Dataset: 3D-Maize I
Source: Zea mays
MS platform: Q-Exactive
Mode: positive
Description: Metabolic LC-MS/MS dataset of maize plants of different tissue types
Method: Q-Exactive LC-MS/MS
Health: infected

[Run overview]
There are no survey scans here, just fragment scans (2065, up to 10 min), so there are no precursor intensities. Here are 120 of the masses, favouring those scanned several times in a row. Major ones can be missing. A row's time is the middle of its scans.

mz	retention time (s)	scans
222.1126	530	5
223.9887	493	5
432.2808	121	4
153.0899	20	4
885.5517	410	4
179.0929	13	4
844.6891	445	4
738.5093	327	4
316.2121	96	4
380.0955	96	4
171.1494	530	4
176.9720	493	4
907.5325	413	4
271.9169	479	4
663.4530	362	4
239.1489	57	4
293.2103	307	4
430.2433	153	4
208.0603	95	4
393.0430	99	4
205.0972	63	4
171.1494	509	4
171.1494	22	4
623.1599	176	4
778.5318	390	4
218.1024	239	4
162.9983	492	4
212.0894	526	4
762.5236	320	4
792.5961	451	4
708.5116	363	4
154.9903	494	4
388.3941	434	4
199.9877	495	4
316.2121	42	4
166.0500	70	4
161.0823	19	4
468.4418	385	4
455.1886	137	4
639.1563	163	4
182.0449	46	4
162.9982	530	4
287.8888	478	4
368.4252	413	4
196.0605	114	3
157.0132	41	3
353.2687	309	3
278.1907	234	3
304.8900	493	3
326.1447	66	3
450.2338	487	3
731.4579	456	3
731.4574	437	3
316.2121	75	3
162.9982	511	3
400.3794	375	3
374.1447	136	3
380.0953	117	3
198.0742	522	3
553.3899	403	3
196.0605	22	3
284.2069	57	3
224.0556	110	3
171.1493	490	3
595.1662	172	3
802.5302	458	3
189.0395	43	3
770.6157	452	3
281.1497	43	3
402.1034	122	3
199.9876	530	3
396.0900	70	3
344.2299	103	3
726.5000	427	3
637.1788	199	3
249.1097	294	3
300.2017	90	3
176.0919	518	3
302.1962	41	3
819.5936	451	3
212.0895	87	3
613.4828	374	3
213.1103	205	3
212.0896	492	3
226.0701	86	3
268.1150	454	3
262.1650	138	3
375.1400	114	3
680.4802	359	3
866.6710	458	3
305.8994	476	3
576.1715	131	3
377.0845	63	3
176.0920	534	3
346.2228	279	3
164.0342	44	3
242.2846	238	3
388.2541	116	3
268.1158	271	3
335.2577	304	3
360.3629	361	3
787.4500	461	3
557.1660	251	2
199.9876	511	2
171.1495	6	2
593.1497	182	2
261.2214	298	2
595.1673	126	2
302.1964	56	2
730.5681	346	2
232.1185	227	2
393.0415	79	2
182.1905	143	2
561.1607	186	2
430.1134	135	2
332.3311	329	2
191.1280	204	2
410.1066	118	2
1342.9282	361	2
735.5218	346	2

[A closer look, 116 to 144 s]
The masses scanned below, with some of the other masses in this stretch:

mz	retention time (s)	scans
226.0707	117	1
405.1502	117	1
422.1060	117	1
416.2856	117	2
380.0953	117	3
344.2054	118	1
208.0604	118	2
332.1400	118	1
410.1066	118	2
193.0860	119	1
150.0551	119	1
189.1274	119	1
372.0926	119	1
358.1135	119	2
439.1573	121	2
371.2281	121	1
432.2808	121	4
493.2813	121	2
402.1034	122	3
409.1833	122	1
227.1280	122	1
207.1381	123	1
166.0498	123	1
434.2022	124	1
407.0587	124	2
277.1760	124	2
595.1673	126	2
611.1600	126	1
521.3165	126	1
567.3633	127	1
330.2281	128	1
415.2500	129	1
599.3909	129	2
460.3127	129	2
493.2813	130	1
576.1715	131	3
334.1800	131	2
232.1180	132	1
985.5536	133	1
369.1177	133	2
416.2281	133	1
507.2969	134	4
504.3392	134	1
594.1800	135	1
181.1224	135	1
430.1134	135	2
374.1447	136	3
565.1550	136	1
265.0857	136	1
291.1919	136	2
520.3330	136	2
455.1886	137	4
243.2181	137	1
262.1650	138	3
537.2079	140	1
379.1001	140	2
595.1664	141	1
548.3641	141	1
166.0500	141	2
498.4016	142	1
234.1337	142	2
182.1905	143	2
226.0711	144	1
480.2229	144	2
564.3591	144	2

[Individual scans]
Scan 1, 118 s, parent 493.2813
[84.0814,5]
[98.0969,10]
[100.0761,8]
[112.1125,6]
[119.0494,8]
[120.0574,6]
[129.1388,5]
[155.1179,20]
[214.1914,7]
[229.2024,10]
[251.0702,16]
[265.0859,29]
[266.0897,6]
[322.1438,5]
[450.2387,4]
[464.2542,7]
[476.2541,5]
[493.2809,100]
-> Likely formula C28H36N4O4 ([M+H]+, ion C28H37N4O4+).
Fragment ions:
  84.0814 C5H10N+
  98.0969 C6H12N+
  100.0761 C5H10NO+
  112.1125 C7H14N+
  119.0494 C8H7O+
  120.0574 C8H8O+•
  129.1388 C7H17N2+
  155.1179 C8H15N2O+
  214.1914 C11H24N3O+
  229.2024 C11H25N4O+
  251.0702 C16H11O3+
  265.0859 C17H13O3+
  322.1438 C20H20NO3+
  450.2387 C26H32N3O4+ (C2H5N lost)
  464.2542 C27H34N3O4+ (CH3N lost)
  476.2541 C28H34N3O4+ (NH3 lost)
  493.2809 precursor
Candidates for C28H36N4O4 [M+H]+, with the chance of each:
  O=C1C2c3cc(ccc3OC2c2ccc(O)cc2)C2CC(O)=NCCCN1CCCCNCCCN2: 27%
  O=C1CC2NCCCNCCCCN(CCCN1)C(=O)C=Cc1ccc(O)c(c1)Oc1ccc2cc1: 15%
  O=C1CC2NCCCNCCCCN(CCCN1)C(=O)C1c3c(cccc32)OC1c1ccc(O)cc1: 14%
  not listed: 44%

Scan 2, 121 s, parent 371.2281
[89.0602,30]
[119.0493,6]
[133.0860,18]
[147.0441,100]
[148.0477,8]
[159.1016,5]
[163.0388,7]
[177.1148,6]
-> [M+H]+ of C16H34O9; best candidate, uncertain: Octaethylene glycol, OCCOCCOCCOCCOCCOCCOCCOCCO.
Fragment ions:
  89.0602 C4H9O2+
  119.0493 C8H7O+
  133.0860 C6H13O3+
  147.0441 C9H7O2+
  159.1016 C8H15O3+
  163.0388 C9H7O3+
Candidates for C16H34O9 [M+H]+, with the chance of each:
  Octaethylene glycol, OCCOCCOCCOCCOCCOCCOCCOCCO: 61%
  not listed: 39%

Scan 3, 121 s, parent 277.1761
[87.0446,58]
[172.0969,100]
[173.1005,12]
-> Best ion formula, uncertain: C12H25N2O5+.
Fragment ions:
  87.0446 C4H7O2+
  172.0969 C8H14NO3+

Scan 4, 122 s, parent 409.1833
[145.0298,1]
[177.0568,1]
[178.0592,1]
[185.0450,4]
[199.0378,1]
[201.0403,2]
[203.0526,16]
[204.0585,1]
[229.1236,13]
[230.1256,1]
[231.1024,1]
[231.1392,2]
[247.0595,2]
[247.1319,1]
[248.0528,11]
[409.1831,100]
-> Appears at about the same time as scan 2, and together they fit one molecule, C16H34O9, as [M+H]+ there and [M+K]+ here. From this scan alone: Likely formula C19H30O8 ([M+Na]+, ion C19H30NaO8+).
Fragment ions:
  185.0450 C8H9O5+
  201.0403 C8H9O6+
  203.0526 C6H12NaO6+
  231.1392 C15H19O2+
  247.0595 C11H12NaO5+
  247.1319 C13H20NaO3+
  248.0528 C9H12O8+•
  409.1831 precursor

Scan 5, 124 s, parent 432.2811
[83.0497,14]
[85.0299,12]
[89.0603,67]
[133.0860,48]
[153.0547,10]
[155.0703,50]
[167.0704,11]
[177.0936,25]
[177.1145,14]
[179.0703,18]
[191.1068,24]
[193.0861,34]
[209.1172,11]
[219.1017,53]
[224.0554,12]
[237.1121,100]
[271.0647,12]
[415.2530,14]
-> Likely Nonaethylene glycol, OCCOCCOCCOCCOCCOCCOCCOCCOCCO or a close isomer (C18H38O10, [M+NH4]+).
Fragment ions:
  83.0497 C5H7O+
  89.0603 C4H9O2+
  133.0860 C6H13O3+
  153.0547 C8H9O3+
  155.0703 C8H11O3+
  167.0704 C9H11O3+
  177.1145 C11H15NO+•
  179.0703 C10H11O3+
  191.1068 C12H15O2+
  193.0861 C11H13O3+
  209.1172 C12H17O3+
  219.1017 C13H15O3+
  237.1121 C13H17O4+
  415.2530 C18H39O10+ (NH3 lost)
Candidates for C18H38O10 [M+NH4]+, with the chance of each:
  Nonaethylene glycol, OCCOCCOCCOCCOCCOCCOCCOCCOCCO: 49%
  not listed: 51%

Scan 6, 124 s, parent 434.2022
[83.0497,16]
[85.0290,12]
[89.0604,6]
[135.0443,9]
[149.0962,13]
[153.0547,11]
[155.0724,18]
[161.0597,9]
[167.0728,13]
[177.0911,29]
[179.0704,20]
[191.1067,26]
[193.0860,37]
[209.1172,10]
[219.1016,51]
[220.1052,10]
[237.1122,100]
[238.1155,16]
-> Likely formula C19H28O10 ([M+NH4]+, ion C19H32NO10+).
Fragment ions:
  83.0497 C5H7O+
  85.0290 C4H5O2+
  89.0604 C4H9O2+
  135.0443 C8H7O2+
  149.0962 C10H13O+
  153.0547 C8H9O3+
  155.0724 C11H9N+•
  161.0597 C10H9O2+
  167.0728 C12H9N+•
  177.0911 C11H13O2+
  179.0704 C10H11O3+
  191.1067 C12H15O2+
  193.0860 C11H13O3+
  209.1172 C12H17O3+
  219.1016 C13H15O3+
  237.1122 C13H17O4+

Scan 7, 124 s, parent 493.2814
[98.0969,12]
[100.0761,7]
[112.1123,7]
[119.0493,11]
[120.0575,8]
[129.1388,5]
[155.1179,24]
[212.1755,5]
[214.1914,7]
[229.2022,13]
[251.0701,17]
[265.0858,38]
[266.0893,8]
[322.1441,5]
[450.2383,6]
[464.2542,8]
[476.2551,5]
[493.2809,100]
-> [M+H]+ of C28H36N4O4; a weak lead is O=C1C2c3cc(ccc3OC2c2ccc(O)cc2)C2CC(O)=NCCCN1CCCCNCCCN2 or something close to it. Likely class: 2-arylbenzofuran flavonoids.
Fragment ions:
  98.0969 C6H12N+
  100.0761 C5H10NO+
  112.1123 C7H14N+
  119.0493 C8H7O+
  120.0575 C8H8O+•
  129.1388 C7H17N2+
  155.1179 C8H15N2O+
  212.1755 C11H22N3O+
  214.1914 C11H24N3O+
  229.2022 C11H25N4O+
  251.0701 C16H11O3+
  265.0858 C17H13O3+
  322.1441 C20H20NO3+
  450.2383 C26H32N3O4+ (C2H5N lost)
  464.2542 C27H34N3O4+ (CH3N lost)
  476.2551 C28H34N3O4+ (NH3 lost)
  493.2809 precursor
Candidates for C28H36N4O4 [M+H]+, with the chance of each:
  O=C1C2c3cc(ccc3OC2c2ccc(O)cc2)C2CC(O)=NCCCN1CCCCNCCCN2: 35%
  O=C1CC2NCCCNCCCCN(CCCN1)C(=O)C=Cc1ccc(O)c(c1)Oc1ccc2cc1: 12%
  O=C1CC2NCCCNCCCCN(CCCN1)C(=O)C1c3c(cccc32)OC1c1ccc(O)cc1: 11%
  O=C1CC2NCCCCNCCCN(CCCN1)C(=O)C1c3cc2ccc3OC1c1ccc(O)cc1: 6%
  not listed: 36%

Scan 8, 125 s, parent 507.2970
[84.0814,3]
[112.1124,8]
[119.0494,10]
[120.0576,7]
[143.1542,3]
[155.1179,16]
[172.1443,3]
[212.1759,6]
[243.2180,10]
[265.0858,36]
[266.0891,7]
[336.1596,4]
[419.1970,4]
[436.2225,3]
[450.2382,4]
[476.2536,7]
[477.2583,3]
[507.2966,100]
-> Fragments with one fitting formula: 172.1443 C8H18N3O+, 143.1542 C8H19N2+, 112.1124 C7H14N+, 84.0814 C5H10N+. Ranked ion formulas (unconfirmed): C29H39N4O4+, score 0.09.

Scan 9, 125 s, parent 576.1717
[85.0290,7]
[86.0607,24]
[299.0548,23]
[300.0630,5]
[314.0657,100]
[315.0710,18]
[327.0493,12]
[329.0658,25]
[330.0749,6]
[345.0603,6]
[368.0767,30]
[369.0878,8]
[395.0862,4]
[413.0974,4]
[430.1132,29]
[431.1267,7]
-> Precursor loses C6H10O4 to 430.1132. Fragments with one fitting formula: 86.0607 C4H8NO+, 85.0290 C4H5O2+.

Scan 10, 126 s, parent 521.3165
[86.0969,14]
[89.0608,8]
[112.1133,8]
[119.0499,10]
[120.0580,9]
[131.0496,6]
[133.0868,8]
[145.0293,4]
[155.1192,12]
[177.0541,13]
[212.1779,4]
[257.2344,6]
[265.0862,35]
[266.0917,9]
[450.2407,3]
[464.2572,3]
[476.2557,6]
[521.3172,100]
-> Fragments with one fitting formula: 133.0868 C6H13O3+, 86.0969 C5H12N+. Commonly read as 133.0868 (polyethylene glycol unit), 86.0969 (leucine or isoleucine immonium), though other structures fit.

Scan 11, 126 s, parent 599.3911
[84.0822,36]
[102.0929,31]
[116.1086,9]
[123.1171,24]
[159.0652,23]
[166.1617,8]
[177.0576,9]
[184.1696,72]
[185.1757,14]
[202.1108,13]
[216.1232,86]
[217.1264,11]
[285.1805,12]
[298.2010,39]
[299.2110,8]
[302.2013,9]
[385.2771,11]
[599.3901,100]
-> Best ion formula, uncertain: C31H55N2O9+.
Fragment ions:
  123.1171 C9H15+
  159.0652 C7H11O4+
  177.0576 C13H7N+•
  184.1696 C11H22NO+
  202.1108 C12H14N2O+•
  216.1232 C10H18NO4+
  285.1805 C14H25N2O4+
  298.2010 C16H28NO4+
  299.2110 C19H27N2O+
  599.3901 precursor

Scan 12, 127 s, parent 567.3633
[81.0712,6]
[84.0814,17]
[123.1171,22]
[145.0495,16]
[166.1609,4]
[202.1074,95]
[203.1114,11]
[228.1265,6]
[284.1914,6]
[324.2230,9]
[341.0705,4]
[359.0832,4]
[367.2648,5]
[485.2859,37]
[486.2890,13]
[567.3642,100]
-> Likely formula C30H50N2O8 ([M+H]+, ion C30H51N2O8+).
Fragment ions:
  84.0814 C5H10N+
  123.1171 C9H15+
  145.0495 C6H9O4+
  202.1074 C9H16NO4+
  485.2859 C24H41N2O8+ (C6H10 lost)
  567.3642 precursor

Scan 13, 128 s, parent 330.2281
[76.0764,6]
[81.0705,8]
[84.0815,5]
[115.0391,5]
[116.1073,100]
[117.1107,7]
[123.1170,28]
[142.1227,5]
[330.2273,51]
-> Likely formula C17H31NO5 ([M+H]+, ion C17H32NO5+). Likely class: Fatty Acyls.
Fragment ions:
  76.0764 C3H10NO+
  81.0705 C6H9+
  84.0815 C5H10N+
  115.0391 C5H7O3+
  116.1073 C6H14NO+
  123.1170 C9H15+
  142.1227 C8H16NO+
  330.2273 precursor
Candidates for C17H31NO5 [M+H]+, with the chance of each:
  COCCN1C(C)(C)CC(OC(=O)CCCC(=O)O)CC1(C)C (in silico): 9%
  COCCN1C(C)(C)CC(OC(=O)CCC(=O)OC)CC1(C)C (in silico): 6%
  not listed: 85%

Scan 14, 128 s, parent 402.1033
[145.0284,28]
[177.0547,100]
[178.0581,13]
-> Likely formula C16H16O11 ([M+NH4]+, ion C16H20NO11+).
Fragment ions:
  145.0284 C9H5O2+
  177.0547 C10H9O3+

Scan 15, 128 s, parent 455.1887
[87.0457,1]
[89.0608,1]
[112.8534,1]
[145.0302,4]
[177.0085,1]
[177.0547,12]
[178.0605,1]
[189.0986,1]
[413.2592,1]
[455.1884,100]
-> Best ion formula, uncertain: C20H32NaO10+. Another ion of the same compound would help confirm this.
Fragment ions:
  89.0608 C4H9O2+
  177.0547 C10H9O3+
  455.1884 precursor

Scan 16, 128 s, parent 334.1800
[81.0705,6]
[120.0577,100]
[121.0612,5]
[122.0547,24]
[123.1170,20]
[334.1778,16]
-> Likely formula C16H28ClNO4 ([M+H]+, ion C16H29ClNO4+).
Fragment ions:
  81.0705 C6H9+
  120.0577 C5H11ClN+
  123.1170 C9H15+
  334.1778 precursor
Candidates for C16H28ClNO4 [M+H]+, with the chance of each:
  CC1(C)CC(OC(=O)CCCC(=O)O)CC(C)(C)N1CCCl (in silico): 14%
  not listed: 86%

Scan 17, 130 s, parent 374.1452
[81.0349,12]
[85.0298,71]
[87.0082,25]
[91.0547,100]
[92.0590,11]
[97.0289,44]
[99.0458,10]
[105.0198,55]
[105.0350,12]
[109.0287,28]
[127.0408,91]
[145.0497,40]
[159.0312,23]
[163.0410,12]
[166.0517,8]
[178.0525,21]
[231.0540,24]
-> Best ion formula, uncertain: C16H24NO9+. A better scan would help confirm this.

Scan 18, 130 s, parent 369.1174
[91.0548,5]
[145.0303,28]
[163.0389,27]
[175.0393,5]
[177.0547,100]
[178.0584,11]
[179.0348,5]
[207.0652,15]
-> Likely formula C17H20O9 ([M+H]+, ion C17H21O9+). A better scan would help confirm this.
Fragment ions:
  91.0548 C7H7+
  163.0389 C9H7O3+
  175.0393 C10H7O3+
  177.0547 C10H9O3+
  179.0348 C9H7O4+
  207.0652 C11H11O4+
Candidates for C17H20O9 [M+H]+, with the chance of each:
  4-Feruloylquinic acid, COc1cc(C=CC(=O)OC2C(O)CC(O)(C(=O)O)CC2O)ccc1O: 15%
  3-O-Feruloylquinic acid, COc1cc(C=CC(=O)OC2CC(O)(C(=O)O)CC(O)C2O)ccc1O: 11%
  Methyl chlorogenate, COC(=O)C1(O)CC(O)C(O)C(OC(=O)C=Cc2ccc(O)c(O)c2)C1: 4%
  not listed: 70%

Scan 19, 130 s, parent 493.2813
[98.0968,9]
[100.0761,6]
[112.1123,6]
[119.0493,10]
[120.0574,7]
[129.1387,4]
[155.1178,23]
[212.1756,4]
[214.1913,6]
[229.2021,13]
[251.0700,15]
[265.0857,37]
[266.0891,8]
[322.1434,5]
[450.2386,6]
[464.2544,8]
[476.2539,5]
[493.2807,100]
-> [M+H]+ of C28H36N4O4; a weak lead is O=C1C2c3cc(ccc3OC2c2ccc(O)cc2)C2CC(O)=NCCCN1CCCCNCCCN2 or something close to it. Likely class: 2-arylbenzofuran flavonoids.
Fragment ions:
  98.0968 C6H12N+
  100.0761 C5H10NO+
  112.1123 C7H14N+
  119.0493 C8H7O+
  120.0574 C8H8O+•
  129.1387 C7H17N2+
  155.1178 C8H15N2O+
  212.1756 C11H22N3O+
  214.1913 C11H24N3O+
  229.2021 C11H25N4O+
  251.0700 C16H11O3+
  265.0857 C17H13O3+
  322.1434 C20H20NO3+
  450.2386 C26H32N3O4+ (C2H5N lost)
  464.2544 C27H34N3O4+ (CH3N lost)
  476.2539 C28H34N3O4+ (NH3 lost)
  493.2807 precursor
Candidates for C28H36N4O4 [M+H]+, with the chance of each:
  O=C1C2c3cc(ccc3OC2c2ccc(O)cc2)C2CC(O)=NCCCN1CCCCNCCCN2: 35%
  O=C1CC2NCCCNCCCCN(CCCN1)C(=O)C=Cc1ccc(O)c(c1)Oc1ccc2cc1: 12%
  O=C1CC2NCCCNCCCCN(CCCN1)C(=O)C1c3c(cccc32)OC1c1ccc(O)cc1: 11%
  O=C1CC2NCCCCNCCCN(CCCN1)C(=O)C1c3cc2ccc3OC1c1ccc(O)cc1: 6%
  not listed: 36%

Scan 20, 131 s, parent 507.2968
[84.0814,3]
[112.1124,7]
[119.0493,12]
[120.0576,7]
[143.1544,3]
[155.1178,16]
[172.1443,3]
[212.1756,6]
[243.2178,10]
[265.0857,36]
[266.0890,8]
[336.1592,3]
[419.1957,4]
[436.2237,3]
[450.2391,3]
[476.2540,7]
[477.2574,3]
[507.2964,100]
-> Precursor loses CH5N to 476.2540. Fragments with one fitting formula: 172.1443 C8H18N3O+, 143.1544 C8H19N2+, 112.1124 C7H14N+, 84.0814 C5H10N+. Ranked ion formulas (unconfirmed): C29H39N4O4+, score 0.09.

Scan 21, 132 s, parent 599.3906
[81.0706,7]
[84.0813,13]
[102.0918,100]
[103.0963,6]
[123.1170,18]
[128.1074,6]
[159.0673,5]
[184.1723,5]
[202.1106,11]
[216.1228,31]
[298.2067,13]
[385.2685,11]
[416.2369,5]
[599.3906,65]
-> Fragments with one fitting formula: 128.1074 C7H14NO+, 123.1170 C9H15+, 102.0918 C5H12NO+, 84.0813 C5H10N+, 81.0706 C6H9+.

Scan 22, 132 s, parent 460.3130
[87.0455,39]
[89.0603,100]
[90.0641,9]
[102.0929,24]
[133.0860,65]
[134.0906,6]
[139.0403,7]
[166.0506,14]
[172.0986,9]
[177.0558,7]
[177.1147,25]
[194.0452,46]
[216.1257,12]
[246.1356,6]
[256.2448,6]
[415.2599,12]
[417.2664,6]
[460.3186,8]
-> Best ion formula, uncertain: C20H46NO10+.
Fragment ions:
  89.0603 C4H9O2+
  133.0860 C6H13O3+
  166.0506 C8H8NO3+
  177.0558 C10H9O3+
  177.1147 C11H15NO+•

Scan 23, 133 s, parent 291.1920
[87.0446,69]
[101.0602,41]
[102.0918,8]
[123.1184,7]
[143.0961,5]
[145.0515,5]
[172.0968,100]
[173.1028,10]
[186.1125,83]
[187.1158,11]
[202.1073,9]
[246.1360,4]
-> Fragments with one fitting formula: 102.0918 C5H12NO+, 101.0602 C5H9O2+, 87.0446 C4H7O2+. Ranked ion formulas (unconfirmed): C13H27N2O5+, score 0.20.

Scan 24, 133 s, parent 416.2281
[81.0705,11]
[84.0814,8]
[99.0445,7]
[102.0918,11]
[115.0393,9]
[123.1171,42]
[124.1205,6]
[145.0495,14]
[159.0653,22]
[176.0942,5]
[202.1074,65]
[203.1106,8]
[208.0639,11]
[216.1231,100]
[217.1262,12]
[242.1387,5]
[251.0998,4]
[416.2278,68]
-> Likely formula C20H33NO8 ([M+H]+, ion C20H34NO8+).
Fragment ions:
  81.0705 C6H9+
  84.0814 C5H10N+
  99.0445 C5H7O2+
  102.0918 C5H12NO+
  115.0393 C5H7O3+
  123.1171 C9H15+
  145.0495 C6H9O4+
  159.0653 C7H11O4+
  202.1074 C9H16NO4+
  216.1231 C10H18NO4+
  242.1387 C12H20NO4+
  416.2278 precursor

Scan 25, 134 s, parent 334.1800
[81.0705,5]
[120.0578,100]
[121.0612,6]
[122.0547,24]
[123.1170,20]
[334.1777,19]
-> Likely formula C16H28ClNO4 ([M+H]+, ion C16H29ClNO4+).
Fragment ions:
  81.0705 C6H9+
  120.0578 C5H11ClN+
  123.1170 C9H15+
  334.1777 precursor
Candidates for C16H28ClNO4 [M+H]+, with the chance of each:
  CC1(C)CC(OC(=O)CCCC(=O)O)CC(C)(C)N1CCCl (in silico): 14%
  not listed: 86%

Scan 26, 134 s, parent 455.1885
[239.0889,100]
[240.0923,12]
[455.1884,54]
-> Likely metal adduct ion.

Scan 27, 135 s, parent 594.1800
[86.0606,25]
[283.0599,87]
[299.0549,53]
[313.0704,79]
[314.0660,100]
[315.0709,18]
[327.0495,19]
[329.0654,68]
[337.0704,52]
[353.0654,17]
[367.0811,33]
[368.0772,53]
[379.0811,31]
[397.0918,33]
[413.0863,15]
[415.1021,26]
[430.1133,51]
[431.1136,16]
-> Likely formula C27H31NO14 ([M+H]+, ion C27H32NO14+).
Fragment ions:
  86.0606 C4H8NO+
  283.0599 C16H11O5+
  299.0549 C16H11O6+
  313.0704 C17H13O6+
  314.0660 C16H12NO6+
  327.0495 C17H11O7+
  329.0654 C17H13O7+
  337.0704 C19H13O6+
  353.0654 C19H13O7+
  367.0811 C20H15O7+
  368.0772 C19H14NO7+
  397.0918 C21H17O8+
  413.0863 C21H17O9+
  415.1021 C21H19O9+
  430.1133 C21H20NO9+

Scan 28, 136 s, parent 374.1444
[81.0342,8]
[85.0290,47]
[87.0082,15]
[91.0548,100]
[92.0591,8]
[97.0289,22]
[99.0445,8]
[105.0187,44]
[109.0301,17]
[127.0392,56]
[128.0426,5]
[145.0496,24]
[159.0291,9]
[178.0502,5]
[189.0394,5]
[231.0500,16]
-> [M+NH4]+ of C16H20O9; a weak lead is O=C(O)CC(=O)OCC1OC(OCc2ccccc2)C(O)C(O)C1O or something close to it. Likely class: Organooxygen compounds.
Fragment ions:
  81.0342 C5H5O+
  85.0290 C4H5O2+
  87.0082 C3H3O3+
  91.0548 C7H7+
  97.0289 C5H5O2+
  99.0445 C5H7O2+
  105.0187 C3H5O4+
  127.0392 C6H7O3+
  145.0496 C6H9O4+
  159.0291 C6H7O5+
  178.0502 C9H8NO3+
  189.0394 C7H9O6+
  231.0500 C9H11O7+

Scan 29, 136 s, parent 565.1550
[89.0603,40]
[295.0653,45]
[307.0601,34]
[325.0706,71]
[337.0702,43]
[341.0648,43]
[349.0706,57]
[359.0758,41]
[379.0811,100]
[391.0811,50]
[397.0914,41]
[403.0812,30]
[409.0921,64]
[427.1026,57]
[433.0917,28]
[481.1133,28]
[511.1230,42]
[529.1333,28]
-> Tentative: Isoschaftoside (C26H28O14, [M+H]+), O=c1cc(-c2ccc(O)cc2)oc2c(C3OC(CO)C(O)C(O)C3O)c(O)c(C3OCC(O)C(O)C3O)c(O)c12, or a close isomer. Compound class: Phenylpropanoids and polyketides / Flavonoids.
Fragment ions:
  295.0653 C10H15O10+
  307.0601 C18H11O5+
  325.0706 C18H13O6+
  337.0702 C19H13O6+
  397.0914 C21H17O8+
  403.0812 C23H15O7+
  427.1026 C22H19O9+
  433.0917 C24H17O8+
  481.1133 C25H21O10+
  511.1230 C26H23O11+ (3 H2O lost)
  529.1333 C26H25O12+ (2 H2O lost)

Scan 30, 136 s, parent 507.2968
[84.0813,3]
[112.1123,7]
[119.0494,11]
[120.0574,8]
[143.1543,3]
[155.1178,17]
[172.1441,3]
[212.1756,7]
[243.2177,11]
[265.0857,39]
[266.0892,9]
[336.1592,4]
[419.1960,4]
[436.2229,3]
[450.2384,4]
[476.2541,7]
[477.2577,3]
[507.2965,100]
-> Precursor loses CH5N to 476.2541. Fragments with one fitting formula: 172.1441 C8H18N3O+, 143.1543 C8H19N2+, 112.1123 C7H14N+, 84.0813 C5H10N+. Ranked ion formulas (unconfirmed): C29H39N4O4+, score 0.09.

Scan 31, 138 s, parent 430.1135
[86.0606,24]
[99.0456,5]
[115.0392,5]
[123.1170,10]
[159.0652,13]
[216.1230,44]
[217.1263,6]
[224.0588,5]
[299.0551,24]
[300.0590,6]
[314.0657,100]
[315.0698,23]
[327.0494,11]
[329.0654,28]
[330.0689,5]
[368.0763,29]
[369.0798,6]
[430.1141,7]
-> Best ion formula, uncertain: C21H20NO9+.
Fragment ions:
  86.0606 C4H8NO+
  115.0392 C5H7O3+
  159.0652 C7H11O4+
  299.0551 C16H11O6+
  314.0657 C16H12NO6+
  327.0494 C17H11O7+
  329.0654 C17H13O7+
  368.0763 C19H14NO7+ (C2H6O2 lost)
  430.1141 precursor

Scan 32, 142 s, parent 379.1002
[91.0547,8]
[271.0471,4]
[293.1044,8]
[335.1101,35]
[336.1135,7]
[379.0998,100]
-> Elutes with scan 28, and the two masses fit one molecule, C16H20O9, as [M+NH4]+ there and [M+Na]+ here. [M+Na]+ of C16H20O9; a weak lead is O=C(O)CC(=O)OCC1OC(OCc2ccccc2)C(O)C(O)C1O or something close to it. Another ion of the same compound would help confirm this.
Fragment ions:
  91.0547 C7H7+
  335.1101 C15H20NaO7+ (CO2 lost)
  379.0998 precursor

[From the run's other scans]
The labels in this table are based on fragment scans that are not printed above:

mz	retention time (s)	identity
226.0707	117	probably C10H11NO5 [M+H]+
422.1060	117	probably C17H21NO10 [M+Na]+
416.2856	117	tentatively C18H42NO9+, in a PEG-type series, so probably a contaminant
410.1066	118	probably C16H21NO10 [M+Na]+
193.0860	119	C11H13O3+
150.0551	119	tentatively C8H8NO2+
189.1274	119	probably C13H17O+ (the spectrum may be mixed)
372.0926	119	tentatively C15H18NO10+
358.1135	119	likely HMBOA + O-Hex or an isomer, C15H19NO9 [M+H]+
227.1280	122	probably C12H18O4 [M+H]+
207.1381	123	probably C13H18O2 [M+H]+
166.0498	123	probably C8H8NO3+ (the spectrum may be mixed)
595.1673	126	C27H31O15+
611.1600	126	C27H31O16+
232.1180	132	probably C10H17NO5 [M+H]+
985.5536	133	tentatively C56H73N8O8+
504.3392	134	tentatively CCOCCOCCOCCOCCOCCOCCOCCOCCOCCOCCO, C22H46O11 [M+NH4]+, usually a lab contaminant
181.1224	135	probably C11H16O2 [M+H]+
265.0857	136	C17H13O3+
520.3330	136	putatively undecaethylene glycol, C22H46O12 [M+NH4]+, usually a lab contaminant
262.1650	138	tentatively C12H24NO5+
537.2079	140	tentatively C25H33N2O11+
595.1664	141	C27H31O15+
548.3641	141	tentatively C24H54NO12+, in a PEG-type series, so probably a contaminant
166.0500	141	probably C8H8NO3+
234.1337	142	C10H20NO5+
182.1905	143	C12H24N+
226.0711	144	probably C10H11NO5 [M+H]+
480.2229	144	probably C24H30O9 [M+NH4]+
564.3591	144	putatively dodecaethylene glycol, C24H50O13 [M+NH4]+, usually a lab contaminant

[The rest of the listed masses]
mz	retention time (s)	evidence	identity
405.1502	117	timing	probably [M+NH4]+ of the molecule that gives 410.1066 (C16H21NO10)
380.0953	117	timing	probably [M+Na]+ of the molecule that gives 358.1135 (likely HMBOA + O-Hex or an isomer)
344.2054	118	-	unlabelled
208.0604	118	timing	probably [M+H-H2O]+ of the molecule that gives 226.0707 (C10H11NO5)
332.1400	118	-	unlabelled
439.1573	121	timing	probably [M+Na]+ of the molecule that gives 434.2022 (C19H28O10)
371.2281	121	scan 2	tentatively Octaethylene glycol, C16H34O9 [M+H]+, usually a lab contaminant
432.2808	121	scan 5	likely Nonaethylene glycol or an isomer, C18H38O10 [M+NH4]+, usually a lab contaminant
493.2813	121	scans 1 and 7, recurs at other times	tentatively O=C1C2c3cc(ccc3OC2c2ccc(O)cc2)C2CC(O)=NCCCN1CCCCNCCCN2 or an isomer, C28H36N4O4 [M+H]+ (perhaps background, or a peak's tail)
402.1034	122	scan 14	probably C16H16O11 [M+NH4]+
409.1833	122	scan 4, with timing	probably C19H30O8 [M+Na]+, though it may just be [M+K]+ of the molecule that gives 371.2281 (tentatively Octaethylene glycol), usually a lab contaminant
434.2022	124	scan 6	probably C19H28O10 [M+NH4]+
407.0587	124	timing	probably [M+Na]+ of the molecule that gives 402.1034 (C16H16O11)
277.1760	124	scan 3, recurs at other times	tentatively C12H25N2O5+ (perhaps background, or a peak's tail)
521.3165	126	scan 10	unlabelled
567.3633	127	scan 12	probably C30H50N2O8 [M+H]+
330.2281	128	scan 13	probably C17H31NO5 [M+H]+
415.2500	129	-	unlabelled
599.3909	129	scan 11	tentatively C31H55N2O9+
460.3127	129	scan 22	tentatively C20H46NO10+, in a PEG-type series, so probably a contaminant
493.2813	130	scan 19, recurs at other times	tentatively O=C1C2c3cc(ccc3OC2c2ccc(O)cc2)C2CC(O)=NCCCN1CCCCNCCCN2 or an isomer, C28H36N4O4 [M+H]+ (perhaps background, or a peak's tail)
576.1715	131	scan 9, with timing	probably [M+H-H2O]+ of the molecule that gives 594.1800 (C27H31NO14)
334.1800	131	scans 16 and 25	probably C16H28ClNO4 [M+H]+
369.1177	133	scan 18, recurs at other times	probably C17H20O9 [M+H]+ (perhaps background, or a peak's tail)
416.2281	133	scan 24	probably C20H33NO8 [M+H]+
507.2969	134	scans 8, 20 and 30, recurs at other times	unlabelled (perhaps background, or a peak's tail)
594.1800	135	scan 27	probably C27H31NO14 [M+H]+
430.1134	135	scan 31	tentatively C21H20NO9+
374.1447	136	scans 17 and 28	tentatively O=C(O)CC(=O)OCC1OC(OCc2ccccc2)C(O)C(O)C1O or an isomer, C16H20O9 [M+NH4]+
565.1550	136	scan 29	tentatively Isoschaftoside or an isomer, C26H28O14 [M+H]+
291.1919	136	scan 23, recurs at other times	unlabelled (perhaps background, or a peak's tail)
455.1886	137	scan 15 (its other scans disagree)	tentatively C20H32NaO10+
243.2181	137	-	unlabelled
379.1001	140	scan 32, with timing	probably [M+Na]+ of the molecule that gives 374.1447 (tentatively O=C(O)CC(=O)OCC1OC(OCc2ccccc2)C(O)C(O)C1O or an isomer)
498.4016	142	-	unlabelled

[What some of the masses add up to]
- At 117 s, 2 masses probably come from one molecule, C10H11NO5: 226.0707 [M+H]+ and 208.0604 [M+H-H2O]+.
- At 118 s, 2 masses probably come from one molecule, C16H21NO10: 410.1066 [M+Na]+ and 405.1502 [M+NH4]+.
- At 119 s, 2 masses probably come from one molecule, likely HMBOA + O-Hex or an isomer (C15H19NO9): 358.1135 [M+H]+ and 380.0953 [M+Na]+.
- At 122 s, 2 masses probably come from one molecule, C16H16O11: 402.1034 [M+NH4]+ and 407.0587 [M+Na]+.
- At 124 s, 2 masses probably come from one molecule, C19H28O10: 434.2022 [M+NH4]+ and 439.1573 [M+Na]+.
- At 135 s, 2 masses probably come from one molecule, C27H31NO14: 594.1800 [M+H]+ and 576.1715 [M+H-H2O]+.
- At 136 s, 2 masses probably come from one molecule, tentatively O=C(O)CC(=O)OCC1OC(OCc2ccccc2)C(O)C(O)C1O or an isomer (C16H20O9): 374.1447 [M+NH4]+ and 379.1001 [M+Na]+.